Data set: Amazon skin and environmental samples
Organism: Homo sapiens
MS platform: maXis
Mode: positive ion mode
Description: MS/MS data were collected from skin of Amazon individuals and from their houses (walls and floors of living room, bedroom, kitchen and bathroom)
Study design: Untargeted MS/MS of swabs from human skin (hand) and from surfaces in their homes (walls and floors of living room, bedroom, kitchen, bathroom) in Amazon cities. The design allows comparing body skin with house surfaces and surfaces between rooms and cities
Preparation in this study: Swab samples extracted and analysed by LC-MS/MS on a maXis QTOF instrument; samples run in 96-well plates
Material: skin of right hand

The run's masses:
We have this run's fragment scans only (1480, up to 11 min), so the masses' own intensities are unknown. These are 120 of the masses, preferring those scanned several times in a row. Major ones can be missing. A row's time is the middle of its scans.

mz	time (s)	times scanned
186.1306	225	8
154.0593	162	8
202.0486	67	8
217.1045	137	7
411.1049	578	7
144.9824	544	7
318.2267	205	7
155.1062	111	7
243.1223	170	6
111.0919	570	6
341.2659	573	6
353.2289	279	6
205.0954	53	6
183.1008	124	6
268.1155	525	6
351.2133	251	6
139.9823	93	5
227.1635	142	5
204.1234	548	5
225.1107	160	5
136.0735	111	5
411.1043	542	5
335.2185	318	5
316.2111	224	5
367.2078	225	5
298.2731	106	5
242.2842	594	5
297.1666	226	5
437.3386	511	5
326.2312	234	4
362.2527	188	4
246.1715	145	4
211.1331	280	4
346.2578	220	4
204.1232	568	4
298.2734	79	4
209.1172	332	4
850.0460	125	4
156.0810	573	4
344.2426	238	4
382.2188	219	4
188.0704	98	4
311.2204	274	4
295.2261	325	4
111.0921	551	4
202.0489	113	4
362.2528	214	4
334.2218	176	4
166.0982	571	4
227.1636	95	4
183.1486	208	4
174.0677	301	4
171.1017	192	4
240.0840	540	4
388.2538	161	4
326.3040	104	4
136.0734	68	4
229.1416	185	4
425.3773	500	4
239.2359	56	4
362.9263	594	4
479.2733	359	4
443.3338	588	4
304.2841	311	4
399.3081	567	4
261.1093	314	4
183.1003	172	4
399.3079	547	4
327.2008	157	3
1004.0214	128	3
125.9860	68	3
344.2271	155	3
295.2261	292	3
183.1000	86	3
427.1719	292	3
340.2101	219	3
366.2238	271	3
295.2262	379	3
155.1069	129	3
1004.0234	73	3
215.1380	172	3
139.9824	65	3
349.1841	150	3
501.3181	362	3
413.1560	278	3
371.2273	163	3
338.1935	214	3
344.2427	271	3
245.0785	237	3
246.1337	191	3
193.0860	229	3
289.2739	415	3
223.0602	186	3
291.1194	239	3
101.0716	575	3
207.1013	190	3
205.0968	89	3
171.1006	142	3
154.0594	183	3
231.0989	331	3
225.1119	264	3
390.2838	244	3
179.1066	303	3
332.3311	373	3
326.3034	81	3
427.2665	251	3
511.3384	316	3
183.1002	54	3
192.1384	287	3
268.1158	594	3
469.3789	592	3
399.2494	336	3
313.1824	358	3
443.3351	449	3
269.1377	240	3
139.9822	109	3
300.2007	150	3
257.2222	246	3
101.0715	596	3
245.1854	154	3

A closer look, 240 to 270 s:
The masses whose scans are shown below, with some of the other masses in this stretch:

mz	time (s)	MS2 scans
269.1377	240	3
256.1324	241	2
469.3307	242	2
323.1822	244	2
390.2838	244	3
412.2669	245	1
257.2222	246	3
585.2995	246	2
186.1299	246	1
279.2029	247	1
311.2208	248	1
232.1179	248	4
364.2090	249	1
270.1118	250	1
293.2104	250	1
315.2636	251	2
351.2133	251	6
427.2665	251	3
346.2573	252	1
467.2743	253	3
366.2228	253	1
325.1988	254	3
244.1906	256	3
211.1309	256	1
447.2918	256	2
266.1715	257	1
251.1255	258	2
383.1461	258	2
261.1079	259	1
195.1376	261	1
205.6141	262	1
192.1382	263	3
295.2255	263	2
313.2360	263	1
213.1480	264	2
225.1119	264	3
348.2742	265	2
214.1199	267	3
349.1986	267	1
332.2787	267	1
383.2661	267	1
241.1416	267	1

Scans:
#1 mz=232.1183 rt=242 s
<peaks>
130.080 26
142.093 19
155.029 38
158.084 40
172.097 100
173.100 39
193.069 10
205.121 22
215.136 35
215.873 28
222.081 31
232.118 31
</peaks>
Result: Ion formula probably C10H18NO5+. Some main peaks are unassigned, so the spectrum may be mixed.

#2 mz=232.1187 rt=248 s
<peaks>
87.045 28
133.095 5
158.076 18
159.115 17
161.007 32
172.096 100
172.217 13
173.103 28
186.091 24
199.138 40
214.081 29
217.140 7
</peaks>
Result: Ion formula probably C10H18NO5+. Some main peaks are unassigned, so the spectrum may be mixed.

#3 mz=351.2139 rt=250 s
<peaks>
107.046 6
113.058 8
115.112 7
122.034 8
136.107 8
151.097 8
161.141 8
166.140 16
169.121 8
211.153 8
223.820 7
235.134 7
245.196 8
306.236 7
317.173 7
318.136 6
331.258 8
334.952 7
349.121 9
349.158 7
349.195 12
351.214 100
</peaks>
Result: Ion formula probably C18H32NaO5+. This ion alone may not settle the call.

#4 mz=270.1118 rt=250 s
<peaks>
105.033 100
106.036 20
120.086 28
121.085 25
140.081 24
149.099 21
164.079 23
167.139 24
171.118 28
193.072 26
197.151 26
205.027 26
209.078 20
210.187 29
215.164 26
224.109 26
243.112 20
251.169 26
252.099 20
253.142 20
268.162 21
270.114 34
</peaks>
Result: Low-mass fragments fit 171.118 C13H15+, 121.085 C5H13O3+. Tentative formulas, best first: C16H16NO3+, score 0.27. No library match.

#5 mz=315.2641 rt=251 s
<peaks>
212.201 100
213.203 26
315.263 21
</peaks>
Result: The ion is C17H35N2O3+. A better scan would help confirm this. Estimated probability 0.91.
Fragment ions:
- m/z 212.201 C13H26NO+
- m/z 315.263 C17H35N2O3+ (precursor)
Structure candidates for C17H34N2O3 [M+H]+, most likely first:
- 2-[3-(decanoylamino)propyl-dimethylazaniumyl]acetate, CCCCCCCCCC(=O)NCCC[N+](C)(C)CC(=O)[O-]: 0.15
- none of these: 0.85

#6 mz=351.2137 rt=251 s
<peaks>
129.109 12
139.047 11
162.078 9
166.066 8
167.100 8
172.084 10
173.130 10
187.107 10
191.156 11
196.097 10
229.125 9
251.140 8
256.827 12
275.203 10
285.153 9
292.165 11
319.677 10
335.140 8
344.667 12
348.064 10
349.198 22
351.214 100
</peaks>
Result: Ion formula probably C18H32NaO5+. This ion alone may not settle the call.

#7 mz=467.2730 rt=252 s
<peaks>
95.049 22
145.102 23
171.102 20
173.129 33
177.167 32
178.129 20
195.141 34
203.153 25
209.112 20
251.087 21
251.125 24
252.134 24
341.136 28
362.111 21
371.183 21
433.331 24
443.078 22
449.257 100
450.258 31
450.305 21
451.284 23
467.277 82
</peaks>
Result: Low-mass fragments fit 171.102 C9H15O3+, 145.102 C11H13+. Formula: undetermined. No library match.

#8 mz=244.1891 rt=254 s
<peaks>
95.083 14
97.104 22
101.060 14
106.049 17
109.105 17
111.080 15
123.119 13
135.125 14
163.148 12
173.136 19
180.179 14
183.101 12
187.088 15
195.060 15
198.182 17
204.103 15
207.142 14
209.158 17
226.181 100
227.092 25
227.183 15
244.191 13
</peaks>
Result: Precursor loses CH2O2 to 198.182. Formula: undetermined. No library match.

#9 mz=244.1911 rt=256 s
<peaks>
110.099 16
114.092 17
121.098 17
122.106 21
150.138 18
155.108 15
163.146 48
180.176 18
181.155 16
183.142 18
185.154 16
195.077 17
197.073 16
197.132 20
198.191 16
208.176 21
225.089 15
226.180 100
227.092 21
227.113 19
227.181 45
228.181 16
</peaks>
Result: Likely formula C13H25NO3 ([M+H]+, ion C13H26NO3+). Some main peaks are unassigned, so the spectrum may be mixed.

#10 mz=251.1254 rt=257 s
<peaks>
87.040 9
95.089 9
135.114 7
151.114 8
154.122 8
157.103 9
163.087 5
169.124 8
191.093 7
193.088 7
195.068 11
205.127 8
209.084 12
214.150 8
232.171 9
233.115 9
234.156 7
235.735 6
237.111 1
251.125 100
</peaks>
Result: Ion formula probably C12H20NaO4+. A better scan would help confirm this.

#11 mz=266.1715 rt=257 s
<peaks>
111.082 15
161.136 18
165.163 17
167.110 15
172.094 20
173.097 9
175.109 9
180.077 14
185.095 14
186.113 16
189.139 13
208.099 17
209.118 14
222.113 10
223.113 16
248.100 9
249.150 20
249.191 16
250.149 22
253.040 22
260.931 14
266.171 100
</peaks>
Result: Comes out with scan 9, and together they fit one molecule, C13H25NO3, as [M+H]+ there and [M+Na]+ here. So this ion is probably C13H25NNaO3+.

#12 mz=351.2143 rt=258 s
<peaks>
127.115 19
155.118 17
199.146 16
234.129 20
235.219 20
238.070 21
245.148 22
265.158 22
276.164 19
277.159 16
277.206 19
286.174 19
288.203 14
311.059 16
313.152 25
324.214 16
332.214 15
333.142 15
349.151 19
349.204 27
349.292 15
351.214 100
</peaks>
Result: Low-mass fragments fit 155.118 C8H15N2O+. Formula: undetermined. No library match.

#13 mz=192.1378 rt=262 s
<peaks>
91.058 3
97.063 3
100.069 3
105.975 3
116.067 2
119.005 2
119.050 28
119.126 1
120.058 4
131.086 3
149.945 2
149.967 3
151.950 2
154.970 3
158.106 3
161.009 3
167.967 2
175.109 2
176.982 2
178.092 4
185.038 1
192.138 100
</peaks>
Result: The ion is C12H18NO+. Estimated probability 0.95.
Fragment ions:
- m/z 119.050 C8H7O+ (C4H11N lost)
- m/z 120.058 C8H8O+•
- m/z 131.086 C10H11+ (C2H7NO lost)
- m/z 192.138 C12H18NO+ (precursor)

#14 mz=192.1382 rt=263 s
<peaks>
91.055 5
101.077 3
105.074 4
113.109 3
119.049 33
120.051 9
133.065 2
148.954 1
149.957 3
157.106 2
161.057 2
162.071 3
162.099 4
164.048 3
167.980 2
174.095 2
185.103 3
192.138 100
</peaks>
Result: The ion is C12H18NO+. Estimated probability 0.99.
Fragment ions:
- m/z 91.055 C7H7+
- m/z 119.049 C8H7O+ (C4H11N lost)
- m/z 133.065 C9H9O+ (C3H9N lost)
- m/z 192.138 C12H18NO+ (precursor)

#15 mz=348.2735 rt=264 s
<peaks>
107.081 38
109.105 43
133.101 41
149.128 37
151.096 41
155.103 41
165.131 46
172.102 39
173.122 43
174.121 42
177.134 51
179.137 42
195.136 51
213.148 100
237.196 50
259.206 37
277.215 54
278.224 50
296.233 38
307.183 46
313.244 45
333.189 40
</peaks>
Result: Ion formula probably C18H38NO5+. A better scan would help confirm this. Some main peaks are unassigned, so the spectrum may be mixed.

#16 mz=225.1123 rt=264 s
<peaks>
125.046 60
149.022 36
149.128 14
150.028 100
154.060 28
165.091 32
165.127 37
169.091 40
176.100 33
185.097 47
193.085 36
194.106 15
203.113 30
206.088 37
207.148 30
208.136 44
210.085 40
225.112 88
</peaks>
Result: Ion formula probably C12H17O4+. A better scan would help confirm this. Some main peaks are unassigned, so the spectrum may be mixed.

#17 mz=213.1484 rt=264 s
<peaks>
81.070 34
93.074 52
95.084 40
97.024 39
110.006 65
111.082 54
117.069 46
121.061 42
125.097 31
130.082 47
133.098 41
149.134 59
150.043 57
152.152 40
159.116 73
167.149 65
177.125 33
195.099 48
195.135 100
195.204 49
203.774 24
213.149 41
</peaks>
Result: Ion formula probably C12H21O3+. Some main peaks are unassigned, so the spectrum may be mixed.

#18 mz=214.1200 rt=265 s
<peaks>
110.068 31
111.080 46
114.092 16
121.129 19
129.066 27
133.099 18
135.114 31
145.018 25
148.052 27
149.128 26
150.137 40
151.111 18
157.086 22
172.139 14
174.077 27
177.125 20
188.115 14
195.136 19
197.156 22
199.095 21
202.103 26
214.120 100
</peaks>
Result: The ion is C12H17NNaO+. This ion alone may not settle the call. Some main peaks are unassigned, so the spectrum may be mixed.

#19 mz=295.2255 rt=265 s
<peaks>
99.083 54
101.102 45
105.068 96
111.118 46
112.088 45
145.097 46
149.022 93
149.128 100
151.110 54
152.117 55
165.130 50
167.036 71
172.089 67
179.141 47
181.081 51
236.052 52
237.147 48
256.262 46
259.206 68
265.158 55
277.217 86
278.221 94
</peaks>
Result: Low-mass fragments fit 111.118 C8H15+. Formula: undetermined. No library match.

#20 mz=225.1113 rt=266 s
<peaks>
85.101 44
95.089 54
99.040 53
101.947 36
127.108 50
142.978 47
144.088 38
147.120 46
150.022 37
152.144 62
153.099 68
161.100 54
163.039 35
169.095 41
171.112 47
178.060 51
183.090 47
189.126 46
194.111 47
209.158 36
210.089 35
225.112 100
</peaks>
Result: Ion formula probably C12H17O4+. A better scan would help confirm this. Some main peaks are unassigned, so the spectrum may be mixed.

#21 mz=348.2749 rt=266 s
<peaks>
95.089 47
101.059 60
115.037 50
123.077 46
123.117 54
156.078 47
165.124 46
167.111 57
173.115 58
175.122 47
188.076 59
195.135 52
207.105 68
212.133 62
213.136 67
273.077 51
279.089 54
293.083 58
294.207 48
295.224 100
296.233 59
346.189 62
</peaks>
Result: Ion formula probably C18H38NO5+. Some main peaks are unassigned, so the spectrum may be mixed.

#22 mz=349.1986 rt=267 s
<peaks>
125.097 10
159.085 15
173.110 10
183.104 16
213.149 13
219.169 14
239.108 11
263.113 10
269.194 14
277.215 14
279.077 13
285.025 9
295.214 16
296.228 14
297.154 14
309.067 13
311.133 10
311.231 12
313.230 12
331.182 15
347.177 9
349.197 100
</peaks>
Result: Ion formula probably C18H30NaO5+. A better scan would help confirm this. Some main peaks are unassigned, so the spectrum may be mixed.

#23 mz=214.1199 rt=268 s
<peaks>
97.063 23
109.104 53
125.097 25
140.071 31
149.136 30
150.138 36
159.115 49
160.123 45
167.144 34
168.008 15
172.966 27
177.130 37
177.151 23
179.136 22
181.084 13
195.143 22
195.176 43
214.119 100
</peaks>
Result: The ion is C12H17NNaO+. This ion alone may not settle the call. Some main peaks are unassigned, so the spectrum may be mixed.

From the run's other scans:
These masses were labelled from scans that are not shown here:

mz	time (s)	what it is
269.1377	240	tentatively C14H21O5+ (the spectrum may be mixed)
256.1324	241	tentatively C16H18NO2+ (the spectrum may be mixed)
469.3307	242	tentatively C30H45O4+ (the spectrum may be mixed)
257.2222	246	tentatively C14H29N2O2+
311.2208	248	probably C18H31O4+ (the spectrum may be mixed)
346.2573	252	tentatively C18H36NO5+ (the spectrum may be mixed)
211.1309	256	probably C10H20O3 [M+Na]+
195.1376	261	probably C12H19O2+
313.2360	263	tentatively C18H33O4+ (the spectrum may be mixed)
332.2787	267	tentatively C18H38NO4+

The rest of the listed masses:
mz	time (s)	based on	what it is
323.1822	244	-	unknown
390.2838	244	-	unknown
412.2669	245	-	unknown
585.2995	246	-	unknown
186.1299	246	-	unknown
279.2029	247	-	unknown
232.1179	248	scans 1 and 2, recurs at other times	tentatively C10H18NO5+ (the spectrum may be mixed) (perhaps background, or a peak's tail)
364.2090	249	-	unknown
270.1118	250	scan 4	unknown
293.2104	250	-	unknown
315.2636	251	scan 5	probably C17H35N2O3+
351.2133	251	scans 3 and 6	tentatively C18H32NaO5+
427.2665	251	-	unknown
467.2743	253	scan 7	unknown
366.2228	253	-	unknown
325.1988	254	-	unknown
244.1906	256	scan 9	probably C13H25NO3 [M+H]+ (the spectrum may be mixed)
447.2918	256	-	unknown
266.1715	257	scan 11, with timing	probably [M+Na]+ of the molecule that gives 244.1906 (C13H25NO3)
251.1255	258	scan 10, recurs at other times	tentatively C12H20NaO4+ (perhaps background, or a peak's tail)
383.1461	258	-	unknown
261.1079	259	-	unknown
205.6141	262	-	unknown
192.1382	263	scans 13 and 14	C12H18NO+
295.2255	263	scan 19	unknown
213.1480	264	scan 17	tentatively C12H21O3+ (the spectrum may be mixed)
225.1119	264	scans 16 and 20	tentatively C12H17O4+ (the spectrum may be mixed)
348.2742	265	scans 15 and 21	tentatively C18H38NO5+ (the spectrum may be mixed)
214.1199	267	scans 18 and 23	probably C12H17NNaO+ (the spectrum may be mixed)
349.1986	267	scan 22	tentatively C18H30NaO5+ (the spectrum may be mixed)
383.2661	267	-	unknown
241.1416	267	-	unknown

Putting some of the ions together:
- At 256 s, 2 masses probably come from one molecule, C13H25NO3: 244.1906 [M+H]+ and 266.1715 [M+Na]+.